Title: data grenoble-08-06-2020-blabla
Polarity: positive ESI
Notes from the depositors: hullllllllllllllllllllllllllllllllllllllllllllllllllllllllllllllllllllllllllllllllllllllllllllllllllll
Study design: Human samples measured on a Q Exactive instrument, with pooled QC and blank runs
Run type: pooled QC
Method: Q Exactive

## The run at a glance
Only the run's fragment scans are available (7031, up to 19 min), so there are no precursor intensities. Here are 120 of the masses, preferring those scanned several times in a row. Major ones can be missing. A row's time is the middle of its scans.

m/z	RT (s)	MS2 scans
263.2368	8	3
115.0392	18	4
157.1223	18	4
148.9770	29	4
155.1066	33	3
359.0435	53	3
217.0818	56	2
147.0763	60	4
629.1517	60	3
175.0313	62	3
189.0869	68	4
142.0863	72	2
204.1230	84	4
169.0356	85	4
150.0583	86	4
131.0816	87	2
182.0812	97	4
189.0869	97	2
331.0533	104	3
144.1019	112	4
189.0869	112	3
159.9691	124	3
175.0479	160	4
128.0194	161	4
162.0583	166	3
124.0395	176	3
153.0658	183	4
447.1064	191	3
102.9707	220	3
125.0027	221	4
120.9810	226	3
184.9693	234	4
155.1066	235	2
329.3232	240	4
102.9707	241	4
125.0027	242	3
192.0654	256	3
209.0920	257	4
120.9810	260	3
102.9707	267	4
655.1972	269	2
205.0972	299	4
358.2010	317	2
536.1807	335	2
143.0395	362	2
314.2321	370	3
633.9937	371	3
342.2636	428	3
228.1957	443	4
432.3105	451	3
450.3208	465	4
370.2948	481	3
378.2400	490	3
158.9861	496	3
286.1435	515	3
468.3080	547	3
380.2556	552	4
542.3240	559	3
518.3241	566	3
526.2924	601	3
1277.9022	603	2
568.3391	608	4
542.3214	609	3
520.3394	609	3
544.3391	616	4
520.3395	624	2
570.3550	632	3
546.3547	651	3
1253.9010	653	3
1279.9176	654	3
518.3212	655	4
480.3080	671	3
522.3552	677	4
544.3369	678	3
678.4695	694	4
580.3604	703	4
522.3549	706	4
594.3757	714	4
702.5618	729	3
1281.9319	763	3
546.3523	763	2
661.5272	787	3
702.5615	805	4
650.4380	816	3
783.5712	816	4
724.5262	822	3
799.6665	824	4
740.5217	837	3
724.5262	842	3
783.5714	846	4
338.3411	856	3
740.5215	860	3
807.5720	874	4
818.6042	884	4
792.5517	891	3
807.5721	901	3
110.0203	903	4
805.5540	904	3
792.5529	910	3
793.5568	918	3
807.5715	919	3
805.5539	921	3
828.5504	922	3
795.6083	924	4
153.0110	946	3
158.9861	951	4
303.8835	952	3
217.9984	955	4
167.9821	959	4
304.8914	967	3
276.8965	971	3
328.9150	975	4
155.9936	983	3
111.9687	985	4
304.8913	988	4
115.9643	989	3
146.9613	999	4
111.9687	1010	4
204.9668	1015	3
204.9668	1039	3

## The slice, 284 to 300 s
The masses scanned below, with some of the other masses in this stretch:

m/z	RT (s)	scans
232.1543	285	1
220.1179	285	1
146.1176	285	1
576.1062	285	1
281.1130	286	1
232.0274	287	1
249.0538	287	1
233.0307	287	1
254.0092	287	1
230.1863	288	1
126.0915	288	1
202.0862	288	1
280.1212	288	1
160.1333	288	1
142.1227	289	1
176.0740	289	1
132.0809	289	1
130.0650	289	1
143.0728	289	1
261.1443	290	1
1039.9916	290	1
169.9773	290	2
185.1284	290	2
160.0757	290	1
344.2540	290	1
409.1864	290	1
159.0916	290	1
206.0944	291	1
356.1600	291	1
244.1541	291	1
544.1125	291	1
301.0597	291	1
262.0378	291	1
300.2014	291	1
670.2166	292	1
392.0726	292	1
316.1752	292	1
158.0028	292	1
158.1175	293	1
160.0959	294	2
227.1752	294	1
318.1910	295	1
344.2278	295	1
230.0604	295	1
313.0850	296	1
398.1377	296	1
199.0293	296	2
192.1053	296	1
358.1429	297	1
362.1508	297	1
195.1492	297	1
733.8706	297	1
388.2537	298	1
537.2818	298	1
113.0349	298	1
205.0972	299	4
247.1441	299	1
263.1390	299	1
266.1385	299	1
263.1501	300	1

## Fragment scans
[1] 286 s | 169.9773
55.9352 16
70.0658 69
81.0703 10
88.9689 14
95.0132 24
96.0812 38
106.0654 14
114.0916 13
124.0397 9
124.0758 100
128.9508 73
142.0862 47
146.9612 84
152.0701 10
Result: Probably not a sample metabolite as such: iron adduct ion, FeC4H6N2O2+.

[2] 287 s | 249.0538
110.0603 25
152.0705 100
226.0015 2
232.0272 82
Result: Paracetamol sulfate, CC(=O)Nc1ccc(OS(=O)(=O)O)cc1; C8H9NO5S, [M+NH4]+. No standard was run. Class: Organic sulfuric acids and derivatives.
Annotated peaks:
232.0272 = C8H10NO5S+ loss of NH3
152.0705 = C8H10NO2+ from *Oc1ccc(NC(C)=O)cc1
110.0603 = C6H8NO+
Candidates for C8H9NO5S [M+NH4]+, with the chance of each:
Paracetamol sulfate, CC(=O)Nc1ccc(OS(=O)(=O)O)cc1 (0.96)
other (0.04)

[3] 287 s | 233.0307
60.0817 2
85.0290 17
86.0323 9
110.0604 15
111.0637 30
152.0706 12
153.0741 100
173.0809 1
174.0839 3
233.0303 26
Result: Composition C8H10NO5S+; not identified further. The selected precursor is its M+1 isotope peak.

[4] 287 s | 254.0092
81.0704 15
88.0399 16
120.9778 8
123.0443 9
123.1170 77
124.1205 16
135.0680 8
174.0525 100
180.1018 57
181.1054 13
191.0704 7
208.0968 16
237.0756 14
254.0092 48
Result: Comes out with scan 2, and the two masses fit one molecule, C8H9NO5S, as [M+NH4]+ there and [M+Na]+ here. [M+Na]+ of C8H9NO5S: Paracetamol sulfate, CC(=O)Nc1ccc(OS(=O)(=O)O)cc1, or an isomer much like it.

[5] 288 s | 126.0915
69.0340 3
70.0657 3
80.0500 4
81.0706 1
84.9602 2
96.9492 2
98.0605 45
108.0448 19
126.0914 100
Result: Best ion formula, uncertain: C7H12NO+. Possibly formed in the source.
Annotated peaks:
126.0914 = precursor
98.0605 = C5H8NO+ loss of C2H4
80.0500 = C5H6N+ loss of C2H6O
70.0657 = C4H8N+ loss of C3H4O
69.0340 = C4H5O+ loss of C3H7N

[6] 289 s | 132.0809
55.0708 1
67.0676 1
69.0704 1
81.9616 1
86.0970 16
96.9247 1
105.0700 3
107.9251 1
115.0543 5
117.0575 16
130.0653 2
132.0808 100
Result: Composition C9H10N+; not identified further. Class: Indoles and derivatives.
Annotated peaks:
132.0808 = precursor
117.0575 = C8H7N+•
115.0543 = C9H7+ loss of NH3
105.0700 = C8H9+ loss of HCN

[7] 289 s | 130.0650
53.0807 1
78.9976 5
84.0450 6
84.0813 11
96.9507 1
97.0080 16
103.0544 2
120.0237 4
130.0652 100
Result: Composition C9H8N+; not identified further.

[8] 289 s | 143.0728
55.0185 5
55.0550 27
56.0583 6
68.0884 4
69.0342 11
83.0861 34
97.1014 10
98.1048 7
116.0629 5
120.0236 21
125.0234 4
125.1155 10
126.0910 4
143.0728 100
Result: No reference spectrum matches. No confident formula. Losses from the precursor: HCN to 116.0629. By mass alone: 83.0861 C6H11+, 69.0342 C4H5O+, 55.0185 C3H3O+.

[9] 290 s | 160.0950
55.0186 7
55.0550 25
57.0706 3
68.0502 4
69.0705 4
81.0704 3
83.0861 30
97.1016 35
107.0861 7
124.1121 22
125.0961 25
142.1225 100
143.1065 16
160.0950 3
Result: Composition C10H11N2+; not identified further. The selected precursor is its M+1 isotope peak.

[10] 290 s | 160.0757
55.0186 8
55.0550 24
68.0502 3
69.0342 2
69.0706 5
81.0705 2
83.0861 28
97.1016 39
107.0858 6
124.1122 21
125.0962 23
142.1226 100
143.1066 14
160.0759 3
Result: Composition C10H10NO+; not identified further. A better scan would help confirm this. Much of the strong signal is not assigned to this ion.

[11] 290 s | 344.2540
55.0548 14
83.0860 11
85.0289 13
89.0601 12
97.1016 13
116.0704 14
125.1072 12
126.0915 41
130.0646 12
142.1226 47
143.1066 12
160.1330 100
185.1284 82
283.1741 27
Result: Best ion formula, uncertain: C17H34N3O4+.
Annotated peaks:
185.1284 = C9H17N2O2+
160.1330 = C8H18NO2+
143.1066 = C8H15O2+
142.1226 = C8H16NO+
130.0646 = C9H8N+
126.0915 = C7H12NO+
125.1072 = C7H13N2+
116.0704 = C5H10NO2+
97.1016 = C7H13+
85.0289 = C4H5O2+
83.0860 = C6H11+
55.0548 = C4H7+

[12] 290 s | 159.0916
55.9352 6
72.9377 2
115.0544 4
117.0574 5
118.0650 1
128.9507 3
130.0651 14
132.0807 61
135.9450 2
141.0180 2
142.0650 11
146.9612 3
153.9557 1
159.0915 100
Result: Ion C10H11N2+, likely [M+H]+ of C10H10N2; structure open.
Annotated peaks:
159.0915 = precursor
142.0650 = C10H8N+ loss of NH3
132.0807 = C9H10N+ loss of HCN
130.0651 = C9H8N+ loss of CH3N
115.0544 = C9H7+ loss of CH4N2
Candidates for C10H10N2 [M+H]+, with the chance of each:
1,2,3,4-tetrahydropyrrolo[2,3-b]indole, c1ccc2c3c([nH]c2c1)NCC3 (0.15)
other (0.85)

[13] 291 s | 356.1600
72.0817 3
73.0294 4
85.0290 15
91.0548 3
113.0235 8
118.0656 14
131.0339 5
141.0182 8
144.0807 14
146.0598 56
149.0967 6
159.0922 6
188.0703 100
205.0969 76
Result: Best ion formula, uncertain: C19H22N3O4+.
Annotated peaks:
205.0969 = C11H13N2O2+
188.0703 = C11H10NO2+
159.0922 = C10H11N2+
149.0967 = C10H13O+
146.0598 = C9H8NO+
144.0807 = C10H10N+
141.0182 = C6H5O4+
131.0339 = C5H7O4+
118.0656 = C8H8N+
113.0235 = C5H5O3+
85.0290 = C4H5O2+
73.0294 = C3H5O2+
Candidates for C19H21N3O4 [M+H]+, with the chance of each:
Cc1noc(C)c1CCC(=O)NC(Cc1c[nH]c2ccccc12)C(=O)O (0.20)
Cc1ncc(CO)c(CNC(Cc2c[nH]c3ccccc23)C(=O)O)c1O (0.04)
other (0.76)

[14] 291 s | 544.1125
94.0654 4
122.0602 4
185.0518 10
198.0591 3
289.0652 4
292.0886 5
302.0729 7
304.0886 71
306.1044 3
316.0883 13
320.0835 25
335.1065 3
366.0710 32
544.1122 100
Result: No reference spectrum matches. No confident formula. By mass alone: 122.0602 C7H8NO+, 94.0654 C6H8N+.

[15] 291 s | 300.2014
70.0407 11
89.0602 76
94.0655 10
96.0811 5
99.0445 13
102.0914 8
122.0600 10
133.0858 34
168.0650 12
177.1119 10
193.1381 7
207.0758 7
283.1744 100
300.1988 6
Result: Best ion formula, uncertain: C12H30NO7+.
Annotated peaks:
133.0858 = C6H13O3+
99.0445 = C5H7O2+
89.0602 = C4H9O2+
Candidates for C12H26O7 [M+NH4]+, with the chance of each:
Hexaethylene glycol, OCCOCCOCCOCCOCCOCCO (0.38)
COC(COCCOCCOCC(OC)OC)OC (0.05)
other (0.57)

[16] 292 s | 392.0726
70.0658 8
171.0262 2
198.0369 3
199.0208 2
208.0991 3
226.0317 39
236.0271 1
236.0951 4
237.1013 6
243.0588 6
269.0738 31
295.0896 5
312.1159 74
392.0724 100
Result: Ion C17H18N3O4S2+, likely [M+H]+ of C17H17N3O4S2; structure open.

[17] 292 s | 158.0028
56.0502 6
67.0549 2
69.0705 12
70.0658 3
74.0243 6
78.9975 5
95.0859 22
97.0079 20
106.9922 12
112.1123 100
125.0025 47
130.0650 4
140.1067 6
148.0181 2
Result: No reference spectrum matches. No confident formula.

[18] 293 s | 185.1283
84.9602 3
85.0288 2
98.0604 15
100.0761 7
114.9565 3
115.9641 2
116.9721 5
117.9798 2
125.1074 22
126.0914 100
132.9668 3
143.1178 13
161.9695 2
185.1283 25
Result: [M+H]+ of C9H16N2O2; best candidate, uncertain: N-[3-(2-oxopyrrolidin-1-yl)propyl]acetamide, CC(=O)NCCCN1CCCC1=O.
Annotated peaks:
185.1283 = precursor
143.1178 = C7H15N2O+ loss of C2H2O
126.0914 = C7H12NO+ loss of C2H5NO
125.1074 = C7H13N2+ loss of C2H4O2
100.0761 = C5H10NO+ loss of C4H7NO
98.0604 = C5H8NO+ loss of C4H9NO
Candidates for C9H16N2O2 [M+H]+, with the chance of each:
N-[3-(2-oxopyrrolidin-1-yl)propyl]acetamide, CC(=O)NCCCN1CCCC1=O (0.66)
other (0.34)

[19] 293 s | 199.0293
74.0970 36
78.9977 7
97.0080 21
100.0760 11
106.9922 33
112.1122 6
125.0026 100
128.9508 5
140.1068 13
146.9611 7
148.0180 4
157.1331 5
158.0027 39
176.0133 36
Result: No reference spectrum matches. No confident formula.

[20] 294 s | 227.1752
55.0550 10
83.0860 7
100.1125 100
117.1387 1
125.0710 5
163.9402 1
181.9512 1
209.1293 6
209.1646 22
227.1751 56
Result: [M+H]+ of C12H22N2O2; best candidate, uncertain: 1,8-diazacyclotetradecane-2,7-dione, O=C1CCCCC(=O)NCCCCCCN1.
Annotated peaks:
227.1751 = precursor
209.1646 = C12H21N2O+ loss of H2O
125.0710 = C6H9N2O+
100.1125 = C6H14N+
83.0860 = C6H11+
55.0550 = C4H7+
Candidates for C12H22N2O2 [M+H]+, with the chance of each:
1,8-diazacyclotetradecane-2,7-dione, O=C1CCCCC(=O)NCCCCCCN1 (0.63)
other (0.37)

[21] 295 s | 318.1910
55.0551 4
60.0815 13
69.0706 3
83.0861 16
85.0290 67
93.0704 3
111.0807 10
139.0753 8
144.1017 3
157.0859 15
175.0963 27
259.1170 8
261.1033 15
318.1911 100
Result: A weak lead: CAR 8:1;O2, C15H27NO6, [M+H]+.
Annotated peaks:
318.1911 = precursor
175.0963 = C8H15O4+
157.0859 = C8H13O3+
144.1017 = C7H14NO2+
139.0753 = C8H11O2+
111.0807 = C7H11O+
93.0704 = C7H9+
85.0290 = C4H5O2+
83.0861 = C6H11+
69.0706 = C5H9+
60.0815 = C3H10N+
55.0551 = C4H7+

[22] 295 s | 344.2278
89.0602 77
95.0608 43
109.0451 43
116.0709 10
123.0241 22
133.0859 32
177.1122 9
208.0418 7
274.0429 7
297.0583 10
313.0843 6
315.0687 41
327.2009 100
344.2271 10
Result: Composition C14H34NO8+; not identified further.

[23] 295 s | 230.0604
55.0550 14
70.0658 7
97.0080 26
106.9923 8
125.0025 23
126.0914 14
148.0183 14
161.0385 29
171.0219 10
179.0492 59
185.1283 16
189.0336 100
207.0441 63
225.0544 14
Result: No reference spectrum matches. No confident formula. By mass alone: 126.0914 C7H12NO+, 70.0658 C4H8N+.

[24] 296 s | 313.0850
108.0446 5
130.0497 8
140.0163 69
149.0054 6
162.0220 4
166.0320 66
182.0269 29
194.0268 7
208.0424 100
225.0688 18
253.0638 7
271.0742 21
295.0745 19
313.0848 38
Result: [M+H]+ of C13H16N2O5S, probably Acetaminophen mercapturate, CC(=O)Nc1ccc(O)c(SCC(NC(C)=O)C(=O)O)c1. Class: Carboxylic acids and derivatives.
Annotated peaks:
313.0848 = precursor
295.0745 = C13H15N2O4S+ loss of H2O
208.0424 = C10H10NO2S+
194.0268 = C9H8NO2S+
182.0269 = C8H8NO2S+ from *Sc1cc(NC(C)=O)ccc1O
166.0320 = C8H8NOS+
162.0220 = C5H8NO3S+ from *SCC(NC(C)=O)C(=O)O
149.0054 = C8H5OS+
140.0163 = C6H6NOS+
130.0497 = C5H8NO3+ from *CC(NC(C)=O)C(=O)O
108.0446 = C6H6NO+
Candidates for C13H16N2O5S [M+H]+, with the chance of each:
Acetaminophen mercapturate, CC(=O)Nc1ccc(O)c(SCC(NC(C)=O)C(=O)O)c1 (0.75)
other (0.25)

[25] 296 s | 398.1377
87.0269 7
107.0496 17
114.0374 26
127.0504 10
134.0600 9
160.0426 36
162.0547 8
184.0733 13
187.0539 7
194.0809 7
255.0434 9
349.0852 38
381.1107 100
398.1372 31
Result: Composition C17H24N3O6S+; not identified further.
Annotated peaks:
398.1372 = precursor
349.0852 = C16H17N2O5S+
255.0434 = C10H11N2O4S+
194.0809 = C10H12NO3+
162.0547 = C9H8NO2+
160.0426 = C6H10NO2S+
134.0600 = C8H8NO+
127.0504 = C5H7N2O2+
114.0374 = C5H8NS+
107.0496 = C7H7O+
87.0269 = C4H7S+

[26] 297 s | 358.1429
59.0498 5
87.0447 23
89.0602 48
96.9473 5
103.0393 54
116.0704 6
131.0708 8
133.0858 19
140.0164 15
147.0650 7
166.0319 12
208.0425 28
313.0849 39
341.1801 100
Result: Ion C15H24N3O5S+, likely [M+NH4]+ of C15H20N2O5S; structure open. Class: Carboxylic acids and derivatives.
Annotated peaks:
208.0425 = C10H10NO2S+
166.0319 = C8H8NOS+
147.0650 = C6H11O4+
140.0164 = C6H6NOS+
133.0858 = C6H13O3+
131.0708 = C6H11O3+
116.0704 = C5H10NO2+
103.0393 = C4H7O3+
89.0602 = C4H9O2+
87.0447 = C4H7O2+
59.0498 = C3H7O+

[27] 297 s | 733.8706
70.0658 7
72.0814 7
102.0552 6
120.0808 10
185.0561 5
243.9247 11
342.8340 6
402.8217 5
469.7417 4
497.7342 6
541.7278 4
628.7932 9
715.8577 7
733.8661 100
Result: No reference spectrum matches. No confident formula. By mass alone: 120.0808 C8H10N+, 102.0552 C4H8NO2+, 72.0814 C4H10N+, 70.0658 C4H8N+.

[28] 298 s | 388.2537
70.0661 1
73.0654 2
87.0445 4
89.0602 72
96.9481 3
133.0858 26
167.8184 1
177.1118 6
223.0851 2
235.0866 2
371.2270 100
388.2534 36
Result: Composition C16H38NO9+; not identified further.

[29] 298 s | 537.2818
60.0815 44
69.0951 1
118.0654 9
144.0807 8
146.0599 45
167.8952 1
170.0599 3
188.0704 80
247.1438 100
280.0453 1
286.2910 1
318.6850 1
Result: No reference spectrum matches. No confident formula. By mass alone: 144.0807 C10H10N+, 118.0654 C8H8N+.

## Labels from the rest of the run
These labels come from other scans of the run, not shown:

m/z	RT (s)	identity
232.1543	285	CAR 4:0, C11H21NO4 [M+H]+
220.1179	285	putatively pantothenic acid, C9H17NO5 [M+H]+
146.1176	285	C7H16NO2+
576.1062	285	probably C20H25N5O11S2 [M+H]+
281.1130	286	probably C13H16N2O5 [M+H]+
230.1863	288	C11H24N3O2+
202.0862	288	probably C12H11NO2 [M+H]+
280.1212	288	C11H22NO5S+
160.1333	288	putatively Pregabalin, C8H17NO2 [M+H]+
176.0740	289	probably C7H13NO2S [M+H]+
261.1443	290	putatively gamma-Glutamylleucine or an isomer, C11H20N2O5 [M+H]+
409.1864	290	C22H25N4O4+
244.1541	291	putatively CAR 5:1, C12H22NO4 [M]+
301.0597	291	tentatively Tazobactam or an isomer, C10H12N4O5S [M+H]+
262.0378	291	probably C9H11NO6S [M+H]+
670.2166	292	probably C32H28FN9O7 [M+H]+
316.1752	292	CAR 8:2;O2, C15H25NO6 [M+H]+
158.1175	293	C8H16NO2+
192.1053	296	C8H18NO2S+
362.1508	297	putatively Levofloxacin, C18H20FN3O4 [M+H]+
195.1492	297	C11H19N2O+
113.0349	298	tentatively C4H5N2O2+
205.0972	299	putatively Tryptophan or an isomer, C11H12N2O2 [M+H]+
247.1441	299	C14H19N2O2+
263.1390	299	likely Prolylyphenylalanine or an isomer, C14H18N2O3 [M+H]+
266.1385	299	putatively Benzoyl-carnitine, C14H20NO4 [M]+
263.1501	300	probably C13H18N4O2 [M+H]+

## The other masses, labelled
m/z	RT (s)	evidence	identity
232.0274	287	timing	probably [M+H]+ of the molecule that gives 249.0538 (Paracetamol sulfate)
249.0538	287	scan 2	Paracetamol sulfate, C8H9NO5S [M+NH4]+
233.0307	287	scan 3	perhaps an isotope peak of C8H10NO5S+
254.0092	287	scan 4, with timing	probably [M+Na]+ of the molecule that gives 249.0538 (Paracetamol sulfate)
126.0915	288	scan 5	tentatively C7H12NO+
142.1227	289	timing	probably [M+H-H2O]+ of the molecule that gives 160.1333 (putatively Pregabalin)
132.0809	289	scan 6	C9H10N+
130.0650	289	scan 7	probably C9H8N+
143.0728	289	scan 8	unknown
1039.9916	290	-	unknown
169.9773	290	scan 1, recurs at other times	probably an iron adduct ion (perhaps background, or a peak's tail)
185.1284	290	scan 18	tentatively N-[3-(2-oxopyrrolidin-1-yl)propyl]acetamide, C9H16N2O2 [M+H]+
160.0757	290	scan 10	probably C10H10NO+ (the spectrum may be mixed)
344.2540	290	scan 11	tentatively C17H34N3O4+
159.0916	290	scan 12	probably C10H10N2 [M+H]+
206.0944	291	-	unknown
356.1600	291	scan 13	tentatively C19H22N3O4+
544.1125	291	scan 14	unknown
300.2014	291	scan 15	tentatively C12H30NO7+
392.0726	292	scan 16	probably C17H17N3O4S2 [M+H]+
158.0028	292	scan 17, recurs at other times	unknown (perhaps background, or a peak's tail)
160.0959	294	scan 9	perhaps an isotope peak of C10H11N2+
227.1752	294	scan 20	tentatively 1,8-diazacyclotetradecane-2,7-dione, C12H22N2O2 [M+H]+, usually a lab contaminant
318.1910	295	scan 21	tentatively CAR 8:1;O2, C15H27NO6 [M+H]+
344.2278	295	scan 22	probably C14H34NO8+
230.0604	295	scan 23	unknown
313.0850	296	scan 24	likely Acetaminophen mercapturate, C13H16N2O5S [M+H]+
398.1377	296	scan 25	C17H24N3O6S+
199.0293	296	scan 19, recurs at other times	unknown (perhaps background, or a peak's tail)
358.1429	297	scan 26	probably C15H20N2O5S [M+NH4]+
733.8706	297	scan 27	unknown
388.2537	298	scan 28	probably C16H38NO9+
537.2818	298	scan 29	unknown

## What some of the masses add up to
- At 287 s, 3 masses probably come from one molecule, Paracetamol sulfate (C8H9NO5S): 249.0538 [M+NH4]+, 232.0274 [M+H]+ and 254.0092 [M+Na]+.
- At 288 s, 2 masses probably come from one molecule, putatively Pregabalin (C8H17NO2): 160.1333 [M+H]+ and 142.1227 [M+H-H2O]+.